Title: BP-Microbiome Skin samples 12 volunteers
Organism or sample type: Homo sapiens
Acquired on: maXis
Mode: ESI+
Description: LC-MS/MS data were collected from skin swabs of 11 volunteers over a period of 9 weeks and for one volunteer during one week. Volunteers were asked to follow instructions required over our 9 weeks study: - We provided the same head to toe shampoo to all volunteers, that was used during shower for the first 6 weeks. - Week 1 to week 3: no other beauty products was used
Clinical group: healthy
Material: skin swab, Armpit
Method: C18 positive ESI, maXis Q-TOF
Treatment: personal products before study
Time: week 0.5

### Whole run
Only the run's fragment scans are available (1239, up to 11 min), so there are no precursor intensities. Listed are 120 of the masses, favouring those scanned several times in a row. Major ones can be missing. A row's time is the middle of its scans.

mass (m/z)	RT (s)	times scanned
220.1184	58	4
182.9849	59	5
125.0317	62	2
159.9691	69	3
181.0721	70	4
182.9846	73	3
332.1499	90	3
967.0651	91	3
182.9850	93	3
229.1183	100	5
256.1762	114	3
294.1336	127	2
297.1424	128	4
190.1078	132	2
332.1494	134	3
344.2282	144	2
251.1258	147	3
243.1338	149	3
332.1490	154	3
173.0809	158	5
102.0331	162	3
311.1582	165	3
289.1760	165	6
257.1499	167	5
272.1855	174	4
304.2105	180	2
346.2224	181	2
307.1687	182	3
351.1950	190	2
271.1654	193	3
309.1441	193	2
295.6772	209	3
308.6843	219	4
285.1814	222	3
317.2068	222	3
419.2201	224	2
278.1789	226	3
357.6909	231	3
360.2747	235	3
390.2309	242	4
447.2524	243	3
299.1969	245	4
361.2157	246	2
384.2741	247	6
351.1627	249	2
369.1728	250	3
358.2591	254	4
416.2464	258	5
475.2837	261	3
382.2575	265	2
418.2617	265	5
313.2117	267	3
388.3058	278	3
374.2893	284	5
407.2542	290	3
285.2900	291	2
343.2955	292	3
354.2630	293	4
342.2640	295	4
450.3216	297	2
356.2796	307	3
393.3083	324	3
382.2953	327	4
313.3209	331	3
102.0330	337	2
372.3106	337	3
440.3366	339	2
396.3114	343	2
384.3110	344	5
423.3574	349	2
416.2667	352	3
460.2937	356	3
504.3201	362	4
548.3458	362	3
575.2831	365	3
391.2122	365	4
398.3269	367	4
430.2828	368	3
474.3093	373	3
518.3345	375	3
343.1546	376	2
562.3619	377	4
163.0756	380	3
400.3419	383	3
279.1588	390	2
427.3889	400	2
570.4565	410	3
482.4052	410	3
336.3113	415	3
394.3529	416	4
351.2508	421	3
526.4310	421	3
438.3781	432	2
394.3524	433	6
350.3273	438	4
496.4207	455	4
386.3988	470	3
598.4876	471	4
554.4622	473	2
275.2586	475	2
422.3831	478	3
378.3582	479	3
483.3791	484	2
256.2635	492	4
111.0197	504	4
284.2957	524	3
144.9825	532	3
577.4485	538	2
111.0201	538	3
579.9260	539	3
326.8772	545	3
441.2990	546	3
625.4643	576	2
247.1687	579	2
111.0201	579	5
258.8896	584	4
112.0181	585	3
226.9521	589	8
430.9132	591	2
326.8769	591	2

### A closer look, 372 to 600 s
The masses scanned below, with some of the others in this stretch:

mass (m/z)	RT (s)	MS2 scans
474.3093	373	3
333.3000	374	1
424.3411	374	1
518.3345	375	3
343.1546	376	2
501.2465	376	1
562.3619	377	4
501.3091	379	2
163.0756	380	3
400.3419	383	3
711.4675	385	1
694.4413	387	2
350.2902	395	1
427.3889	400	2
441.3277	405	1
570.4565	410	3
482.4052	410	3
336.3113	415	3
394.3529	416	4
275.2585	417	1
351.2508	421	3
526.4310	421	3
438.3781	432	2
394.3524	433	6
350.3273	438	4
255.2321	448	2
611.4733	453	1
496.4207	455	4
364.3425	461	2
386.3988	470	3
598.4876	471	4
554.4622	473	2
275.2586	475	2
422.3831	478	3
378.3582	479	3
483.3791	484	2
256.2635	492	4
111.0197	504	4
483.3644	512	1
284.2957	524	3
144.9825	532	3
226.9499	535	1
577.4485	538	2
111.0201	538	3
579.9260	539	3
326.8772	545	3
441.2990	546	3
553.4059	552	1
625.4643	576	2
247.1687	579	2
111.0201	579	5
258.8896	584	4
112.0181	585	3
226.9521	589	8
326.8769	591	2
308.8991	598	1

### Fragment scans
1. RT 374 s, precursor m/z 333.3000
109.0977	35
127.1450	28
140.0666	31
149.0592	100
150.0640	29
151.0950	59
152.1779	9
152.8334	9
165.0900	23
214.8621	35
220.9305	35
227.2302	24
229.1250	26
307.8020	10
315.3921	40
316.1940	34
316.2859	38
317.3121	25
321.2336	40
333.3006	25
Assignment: Tentative composition C19H41O4+. A better scan would help confirm this. Much of the strong signal is not assigned to this ion.

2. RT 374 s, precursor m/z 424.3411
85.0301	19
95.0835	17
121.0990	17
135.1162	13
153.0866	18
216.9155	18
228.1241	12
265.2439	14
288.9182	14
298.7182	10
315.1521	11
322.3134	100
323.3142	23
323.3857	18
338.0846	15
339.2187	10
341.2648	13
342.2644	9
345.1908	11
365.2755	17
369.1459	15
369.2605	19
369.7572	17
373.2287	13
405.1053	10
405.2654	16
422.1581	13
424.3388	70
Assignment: Tentative composition C23H47NNaO4+. Another ion of the same compound would help confirm this. Much of the strong signal is not assigned to this ion.

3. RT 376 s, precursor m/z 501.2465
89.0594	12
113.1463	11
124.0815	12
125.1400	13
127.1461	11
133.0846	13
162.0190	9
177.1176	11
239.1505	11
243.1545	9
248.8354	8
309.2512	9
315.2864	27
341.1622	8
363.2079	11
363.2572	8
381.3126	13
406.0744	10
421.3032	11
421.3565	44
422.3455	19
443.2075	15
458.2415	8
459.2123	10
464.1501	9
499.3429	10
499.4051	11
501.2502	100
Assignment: Losses from the precursor: HNCO to 458.2415. By mass alone: 89.0594 C4H9O2+.

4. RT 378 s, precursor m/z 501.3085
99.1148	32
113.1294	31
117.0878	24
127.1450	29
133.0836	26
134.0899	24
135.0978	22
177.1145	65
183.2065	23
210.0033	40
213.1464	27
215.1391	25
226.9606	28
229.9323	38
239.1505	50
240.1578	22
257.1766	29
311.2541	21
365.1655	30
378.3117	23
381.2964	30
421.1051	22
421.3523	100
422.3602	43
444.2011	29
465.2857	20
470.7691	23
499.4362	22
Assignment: Tentative composition C23H49O9S+. A better scan would help confirm this.

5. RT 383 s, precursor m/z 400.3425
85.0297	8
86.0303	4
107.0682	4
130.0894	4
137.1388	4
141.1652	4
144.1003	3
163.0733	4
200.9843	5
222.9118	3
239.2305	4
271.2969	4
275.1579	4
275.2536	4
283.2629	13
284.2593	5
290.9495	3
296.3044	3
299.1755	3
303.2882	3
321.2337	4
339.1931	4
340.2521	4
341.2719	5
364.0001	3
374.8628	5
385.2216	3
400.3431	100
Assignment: CAR 16:0, C23H45NO4, [M+H]+; acylcarnitine by its class-specific fragments.
Annotated peaks: 85.0297 C4H5O2+; 144.1003 C7H14NO2+; 271.2969 C18H39O+; 283.2629 C18H35O2+; 284.2593 C17H34NO2+; 303.2882 C18H39O3+; 400.3431 C23H46NO4+ (precursor)

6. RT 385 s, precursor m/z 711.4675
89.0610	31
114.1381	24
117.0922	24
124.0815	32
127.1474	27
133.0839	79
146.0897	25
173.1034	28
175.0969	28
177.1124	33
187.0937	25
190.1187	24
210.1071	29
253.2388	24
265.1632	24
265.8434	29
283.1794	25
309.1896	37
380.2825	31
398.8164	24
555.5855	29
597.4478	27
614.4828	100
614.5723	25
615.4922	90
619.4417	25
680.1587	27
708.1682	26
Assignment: By mass alone: 127.1474 C9H19+, 117.0922 C6H13O2+, 89.0610 C4H9O2+.

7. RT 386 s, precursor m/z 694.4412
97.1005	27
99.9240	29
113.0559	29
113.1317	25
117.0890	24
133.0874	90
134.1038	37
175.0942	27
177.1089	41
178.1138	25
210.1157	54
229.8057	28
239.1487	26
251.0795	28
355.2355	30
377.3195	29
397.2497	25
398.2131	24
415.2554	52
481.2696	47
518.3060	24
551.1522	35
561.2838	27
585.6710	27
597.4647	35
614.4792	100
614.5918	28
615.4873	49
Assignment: By mass alone: 113.1317 C8H17+, 97.1005 C7H13+.

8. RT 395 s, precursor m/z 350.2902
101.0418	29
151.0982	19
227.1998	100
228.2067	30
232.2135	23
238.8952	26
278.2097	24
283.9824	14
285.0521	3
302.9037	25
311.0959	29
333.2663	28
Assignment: Tentative composition C18H40NO5+. Another ion of the same compound would help confirm this. Much of the strong signal is not assigned to this ion.

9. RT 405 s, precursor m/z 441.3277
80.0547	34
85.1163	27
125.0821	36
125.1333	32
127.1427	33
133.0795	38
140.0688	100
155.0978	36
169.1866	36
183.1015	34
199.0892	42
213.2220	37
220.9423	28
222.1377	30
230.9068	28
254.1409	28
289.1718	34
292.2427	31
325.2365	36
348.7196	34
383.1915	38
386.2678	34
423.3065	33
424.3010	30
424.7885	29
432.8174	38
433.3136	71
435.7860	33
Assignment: Losses from the precursor: NH3 to 424.3010. By mass alone: 125.1333 C9H17+.

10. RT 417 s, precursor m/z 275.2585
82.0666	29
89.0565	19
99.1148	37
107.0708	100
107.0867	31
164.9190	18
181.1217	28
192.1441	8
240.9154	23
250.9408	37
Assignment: Tentatively 2-(2-dodecoxyethoxy)ethanol, CCCCCCCCCCCCOCCOCCO or a related isomer (C16H34O3, [M+H]+). Much of the strong signal is not assigned to this ion.

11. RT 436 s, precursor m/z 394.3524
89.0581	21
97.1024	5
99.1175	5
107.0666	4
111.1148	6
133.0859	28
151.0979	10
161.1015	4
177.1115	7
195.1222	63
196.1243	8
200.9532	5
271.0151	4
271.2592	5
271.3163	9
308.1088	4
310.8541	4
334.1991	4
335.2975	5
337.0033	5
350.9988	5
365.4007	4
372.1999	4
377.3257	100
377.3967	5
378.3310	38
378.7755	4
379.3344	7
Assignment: Likely formula C21H44O5 ([M+NH4]+, ion C21H48NO5+). Class: Organooxygen compounds.
Candidates for C21H44O5 [M+NH4]+, with the chance of each: 2-[2-[2-(2-tridecoxyethoxy)ethoxy]ethoxy]ethanol, CCCCCCCCCCCCCOCCOCCOCCOCCO: 24%; 2-[2-[2-[2-(11-methyldodecoxy)ethoxy]ethoxy]ethoxy]ethanol, CC(C)CCCCCCCCCCOCCOCCOCCOCCO: 10%; CCCCCCCCCC(C)CCOCCOCCOCCOCCO (in silico): 3%; not listed: 63%
Annotated peaks: 97.1024 C7H13+; 99.1175 C7H15+; 195.1222 C8H19O5+; 377.3257 C21H45O5+

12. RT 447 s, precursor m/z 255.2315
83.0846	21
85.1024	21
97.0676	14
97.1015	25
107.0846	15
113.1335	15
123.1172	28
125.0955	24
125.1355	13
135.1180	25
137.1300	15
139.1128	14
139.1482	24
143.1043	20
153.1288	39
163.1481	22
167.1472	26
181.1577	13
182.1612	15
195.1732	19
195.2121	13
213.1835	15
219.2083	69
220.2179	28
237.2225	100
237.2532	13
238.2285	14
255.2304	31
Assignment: Composition C16H31O2+; not identified further.
Annotated peaks: 83.0846 C6H11+; 85.1024 C6H13+; 97.1015 C7H13+; 107.0846 C8H11+; 113.1335 C8H17+; 123.1172 C9H15+; 125.0955 C8H13O+; 135.1180 C10H15+; 139.1128 C9H15O+; 139.1482 C10H19+; 181.1577 C12H21O+; 195.1732 C13H23O+; 195.2121 C14H27+; 213.1835 C13H25O2+; 237.2225 C16H29O+; 255.2304 C16H31O2+ (precursor)

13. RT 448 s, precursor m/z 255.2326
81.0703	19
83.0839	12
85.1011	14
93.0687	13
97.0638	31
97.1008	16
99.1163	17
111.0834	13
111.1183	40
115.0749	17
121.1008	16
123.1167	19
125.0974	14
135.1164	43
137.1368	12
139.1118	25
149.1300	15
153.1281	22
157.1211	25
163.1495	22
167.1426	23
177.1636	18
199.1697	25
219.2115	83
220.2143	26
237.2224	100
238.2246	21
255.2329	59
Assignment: Composition C16H31O2+; not identified further.
Annotated peaks: 81.0703 C6H9+; 85.1011 C6H13+; 93.0687 C7H9+; 97.0638 C6H9O+; 97.1008 C7H13+; 99.1163 C7H15+; 115.0749 C6H11O2+; 121.1008 C9H13+; 123.1167 C9H15+; 125.0974 C8H13O+; 135.1164 C10H15+; 139.1118 C9H15O+; 153.1281 C10H17O+; 157.1211 C9H17O2+; 167.1426 C11H19O+; 177.1636 C13H21+; 199.1697 C12H23O2+; 219.2115 C16H27+; 237.2224 C16H29O+; 255.2329 C16H31O2+ (precursor)

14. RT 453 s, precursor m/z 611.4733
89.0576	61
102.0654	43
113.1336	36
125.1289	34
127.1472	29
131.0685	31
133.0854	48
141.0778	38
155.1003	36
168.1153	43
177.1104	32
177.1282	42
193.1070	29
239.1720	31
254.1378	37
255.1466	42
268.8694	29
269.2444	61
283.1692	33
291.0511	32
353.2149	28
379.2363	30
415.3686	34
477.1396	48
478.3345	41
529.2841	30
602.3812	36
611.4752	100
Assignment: Tentative composition C32H67O10+. A better scan would help confirm this. Much of the strong signal is not assigned to this ion.

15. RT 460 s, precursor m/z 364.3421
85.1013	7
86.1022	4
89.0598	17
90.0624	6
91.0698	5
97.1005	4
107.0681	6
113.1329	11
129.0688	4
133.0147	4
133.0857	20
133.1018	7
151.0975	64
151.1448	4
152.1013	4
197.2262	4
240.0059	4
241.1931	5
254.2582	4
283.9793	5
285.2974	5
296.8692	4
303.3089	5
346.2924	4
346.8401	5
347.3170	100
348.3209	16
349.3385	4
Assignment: Likely formula C20H42O4 ([M+NH4]+, ion C20H46NO4+). Class: Organooxygen compounds.
Candidates for C20H42O4 [M+NH4]+, with the chance of each: 2-[2-(2-tetradecoxyethoxy)ethoxy]ethanol, CCCCCCCCCCCCCCOCCOCCOCCO: 47%; not listed: 53%
Annotated peaks: 85.1013 C6H13+; 113.1329 C8H17+; 133.1018 C10H13+; 151.0975 C6H15O4+; 197.2262 C14H29+; 347.3170 C20H43O4+

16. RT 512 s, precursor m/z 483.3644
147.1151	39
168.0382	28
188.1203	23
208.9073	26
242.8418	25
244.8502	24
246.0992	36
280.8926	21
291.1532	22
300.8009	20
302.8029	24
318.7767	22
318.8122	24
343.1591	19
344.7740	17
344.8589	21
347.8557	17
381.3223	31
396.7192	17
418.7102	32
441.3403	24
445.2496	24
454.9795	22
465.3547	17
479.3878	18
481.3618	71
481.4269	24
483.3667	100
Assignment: Tentative composition C26H52NaO6+. Another ion of the same compound would help confirm this. Much of the strong signal is not assigned to this ion.

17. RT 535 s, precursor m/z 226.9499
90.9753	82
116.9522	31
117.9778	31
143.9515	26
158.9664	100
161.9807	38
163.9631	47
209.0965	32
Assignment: Likely salt cluster ion.

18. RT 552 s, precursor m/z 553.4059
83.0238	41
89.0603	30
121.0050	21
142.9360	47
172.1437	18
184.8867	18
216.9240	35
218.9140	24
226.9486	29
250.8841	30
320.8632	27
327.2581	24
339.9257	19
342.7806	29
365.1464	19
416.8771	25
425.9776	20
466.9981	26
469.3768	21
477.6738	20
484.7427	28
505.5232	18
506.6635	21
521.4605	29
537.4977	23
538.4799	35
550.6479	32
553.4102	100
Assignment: By mass alone: 89.0603 C4H9O2+, 83.0238 C3H3N2O+.

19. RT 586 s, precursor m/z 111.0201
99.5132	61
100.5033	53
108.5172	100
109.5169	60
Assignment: Tentative composition C2H8O3P+. A better scan would help confirm this. Much of the strong signal is not assigned to this ion.

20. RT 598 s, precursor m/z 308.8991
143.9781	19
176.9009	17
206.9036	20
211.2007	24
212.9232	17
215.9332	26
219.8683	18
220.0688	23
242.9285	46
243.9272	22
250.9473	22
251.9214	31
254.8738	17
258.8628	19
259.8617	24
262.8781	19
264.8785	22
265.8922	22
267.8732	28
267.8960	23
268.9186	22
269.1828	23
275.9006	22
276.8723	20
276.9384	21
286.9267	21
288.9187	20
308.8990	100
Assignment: Losses from the precursor: CH4O to 276.8723, HNCO to 265.8922.

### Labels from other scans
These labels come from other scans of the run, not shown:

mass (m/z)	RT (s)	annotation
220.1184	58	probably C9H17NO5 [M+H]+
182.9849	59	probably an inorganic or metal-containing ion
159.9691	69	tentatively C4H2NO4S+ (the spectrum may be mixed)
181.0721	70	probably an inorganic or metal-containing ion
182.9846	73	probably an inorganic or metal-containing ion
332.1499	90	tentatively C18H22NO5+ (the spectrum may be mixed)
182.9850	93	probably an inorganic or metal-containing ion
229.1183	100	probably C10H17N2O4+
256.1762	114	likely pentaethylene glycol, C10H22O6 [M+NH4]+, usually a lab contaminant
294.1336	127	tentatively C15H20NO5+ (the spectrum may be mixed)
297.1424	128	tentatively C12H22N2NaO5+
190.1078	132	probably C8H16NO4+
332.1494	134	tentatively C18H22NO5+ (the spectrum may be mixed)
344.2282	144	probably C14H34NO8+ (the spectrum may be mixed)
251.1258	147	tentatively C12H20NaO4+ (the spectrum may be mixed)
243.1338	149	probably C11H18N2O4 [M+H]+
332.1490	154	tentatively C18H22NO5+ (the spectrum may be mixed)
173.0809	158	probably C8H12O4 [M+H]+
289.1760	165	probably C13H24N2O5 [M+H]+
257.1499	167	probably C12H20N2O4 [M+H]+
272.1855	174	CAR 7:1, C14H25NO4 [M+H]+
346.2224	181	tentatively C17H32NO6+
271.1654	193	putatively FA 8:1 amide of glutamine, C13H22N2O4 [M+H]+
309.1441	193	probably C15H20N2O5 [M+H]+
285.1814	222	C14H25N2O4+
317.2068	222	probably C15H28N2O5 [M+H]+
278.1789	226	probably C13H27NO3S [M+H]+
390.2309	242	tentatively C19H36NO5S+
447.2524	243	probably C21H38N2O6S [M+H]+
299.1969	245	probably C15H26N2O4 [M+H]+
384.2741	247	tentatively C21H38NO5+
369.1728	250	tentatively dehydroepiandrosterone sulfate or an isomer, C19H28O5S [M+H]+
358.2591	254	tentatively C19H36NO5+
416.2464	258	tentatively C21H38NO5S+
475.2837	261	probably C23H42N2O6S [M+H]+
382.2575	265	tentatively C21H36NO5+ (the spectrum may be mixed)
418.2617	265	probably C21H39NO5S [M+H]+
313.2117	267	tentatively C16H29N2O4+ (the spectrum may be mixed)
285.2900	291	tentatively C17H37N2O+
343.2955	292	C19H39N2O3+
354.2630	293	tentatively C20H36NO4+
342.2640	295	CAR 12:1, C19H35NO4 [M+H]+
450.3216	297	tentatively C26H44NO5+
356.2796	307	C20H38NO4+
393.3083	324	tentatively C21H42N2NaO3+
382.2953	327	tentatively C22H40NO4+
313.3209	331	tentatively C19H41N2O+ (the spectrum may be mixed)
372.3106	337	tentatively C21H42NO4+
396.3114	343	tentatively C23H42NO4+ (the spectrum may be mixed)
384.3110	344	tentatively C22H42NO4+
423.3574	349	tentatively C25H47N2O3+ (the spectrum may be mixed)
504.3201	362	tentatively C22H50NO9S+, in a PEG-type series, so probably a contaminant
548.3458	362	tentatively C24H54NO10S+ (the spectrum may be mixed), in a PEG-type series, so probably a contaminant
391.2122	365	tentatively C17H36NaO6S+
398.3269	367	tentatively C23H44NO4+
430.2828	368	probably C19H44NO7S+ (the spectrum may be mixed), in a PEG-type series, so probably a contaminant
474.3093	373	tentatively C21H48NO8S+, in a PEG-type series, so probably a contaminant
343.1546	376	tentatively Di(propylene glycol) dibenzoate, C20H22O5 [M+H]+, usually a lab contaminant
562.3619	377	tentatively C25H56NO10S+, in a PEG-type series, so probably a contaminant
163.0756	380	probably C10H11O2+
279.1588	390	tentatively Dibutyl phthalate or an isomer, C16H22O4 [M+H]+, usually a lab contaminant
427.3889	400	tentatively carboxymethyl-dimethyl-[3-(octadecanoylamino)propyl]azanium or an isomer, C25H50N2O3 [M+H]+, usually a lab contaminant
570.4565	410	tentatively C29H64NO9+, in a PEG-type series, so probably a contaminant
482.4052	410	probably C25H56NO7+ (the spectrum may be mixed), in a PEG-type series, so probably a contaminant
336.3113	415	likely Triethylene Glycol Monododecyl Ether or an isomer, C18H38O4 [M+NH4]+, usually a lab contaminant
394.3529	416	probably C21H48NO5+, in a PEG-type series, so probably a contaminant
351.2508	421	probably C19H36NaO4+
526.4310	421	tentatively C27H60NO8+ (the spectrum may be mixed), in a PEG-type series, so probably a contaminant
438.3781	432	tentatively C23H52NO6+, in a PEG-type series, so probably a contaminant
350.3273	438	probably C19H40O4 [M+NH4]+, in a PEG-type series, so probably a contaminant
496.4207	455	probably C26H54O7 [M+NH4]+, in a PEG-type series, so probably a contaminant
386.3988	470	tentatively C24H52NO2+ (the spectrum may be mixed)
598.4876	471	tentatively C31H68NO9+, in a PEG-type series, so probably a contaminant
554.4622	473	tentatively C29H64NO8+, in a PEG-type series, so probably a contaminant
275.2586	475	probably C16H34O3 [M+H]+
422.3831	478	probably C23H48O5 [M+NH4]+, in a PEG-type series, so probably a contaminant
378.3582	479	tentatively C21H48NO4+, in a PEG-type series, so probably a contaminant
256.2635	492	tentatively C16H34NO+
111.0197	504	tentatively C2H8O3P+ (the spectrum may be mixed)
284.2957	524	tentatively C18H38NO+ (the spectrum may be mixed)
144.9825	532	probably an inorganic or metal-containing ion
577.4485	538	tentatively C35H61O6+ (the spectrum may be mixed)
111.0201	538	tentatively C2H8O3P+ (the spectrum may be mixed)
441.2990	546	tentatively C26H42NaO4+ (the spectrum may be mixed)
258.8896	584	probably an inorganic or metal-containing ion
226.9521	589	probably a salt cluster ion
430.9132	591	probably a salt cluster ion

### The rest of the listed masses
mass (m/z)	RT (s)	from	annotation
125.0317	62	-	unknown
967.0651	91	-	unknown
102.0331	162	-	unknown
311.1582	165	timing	probably [M+Na]+ of the molecule that gives 289.1760 (C13H24N2O5)
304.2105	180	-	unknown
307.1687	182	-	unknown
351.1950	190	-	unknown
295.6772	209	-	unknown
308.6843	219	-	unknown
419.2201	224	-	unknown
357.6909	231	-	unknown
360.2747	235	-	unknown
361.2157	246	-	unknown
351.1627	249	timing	probably [M+H-H2O]+ of the molecule that gives 369.1728 (tentatively dehydroepiandrosterone sulfate or an isomer)
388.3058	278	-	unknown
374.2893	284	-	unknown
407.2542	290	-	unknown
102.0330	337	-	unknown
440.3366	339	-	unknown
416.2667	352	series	probably a PEG-type polymer or detergent, in a series with steps of C2H4O
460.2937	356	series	probably a PEG-type polymer or detergent, in a series with steps of C2H4O
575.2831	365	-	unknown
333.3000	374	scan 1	tentatively C19H41O4+ (the spectrum may be mixed)
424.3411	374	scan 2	tentatively C23H47NNaO4+ (the spectrum may be mixed)
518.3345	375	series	probably a PEG-type polymer or detergent, in a series with steps of C2H4O
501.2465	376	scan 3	unknown
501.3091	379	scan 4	tentatively C23H49O9S+
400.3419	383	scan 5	CAR 16:0, C23H45NO4 [M+H]+
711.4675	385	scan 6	unknown
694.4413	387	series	probably a PEG-type polymer or detergent, in a series with steps of C2H4O
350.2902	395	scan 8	tentatively C18H40NO5+ (the spectrum may be mixed), in a PEG-type series, so probably a contaminant
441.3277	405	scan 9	unknown
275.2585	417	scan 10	tentatively 2-(2-dodecoxyethoxy)ethanol or an isomer, C16H34O3 [M+H]+ (the spectrum may be mixed), usually a lab contaminant
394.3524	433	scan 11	probably C21H44O5 [M+NH4]+, in a PEG-type series, so probably a contaminant
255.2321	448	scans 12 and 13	C16H31O2+
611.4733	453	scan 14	tentatively C32H67O10+ (the spectrum may be mixed)
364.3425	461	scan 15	probably C20H42O4 [M+NH4]+, in a PEG-type series, so probably a contaminant
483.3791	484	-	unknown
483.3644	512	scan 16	tentatively C26H52NaO6+ (the spectrum may be mixed)
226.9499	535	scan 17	probably a salt cluster ion
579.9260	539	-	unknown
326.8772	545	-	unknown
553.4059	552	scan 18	unknown
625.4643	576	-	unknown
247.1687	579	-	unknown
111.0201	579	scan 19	tentatively C2H8O3P+ (the spectrum may be mixed)
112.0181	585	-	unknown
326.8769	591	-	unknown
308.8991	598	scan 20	unknown

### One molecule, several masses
- At 165 s, 2 masses probably come from one molecule, C13H24N2O5: 289.1760 [M+H]+ and 311.1582 [M+Na]+.
- At 250 s, 2 masses probably come from one molecule, tentatively dehydroepiandrosterone sulfate or an isomer (C19H28O5S): 369.1728 [M+H]+ and 351.1627 [M+H-H2O]+.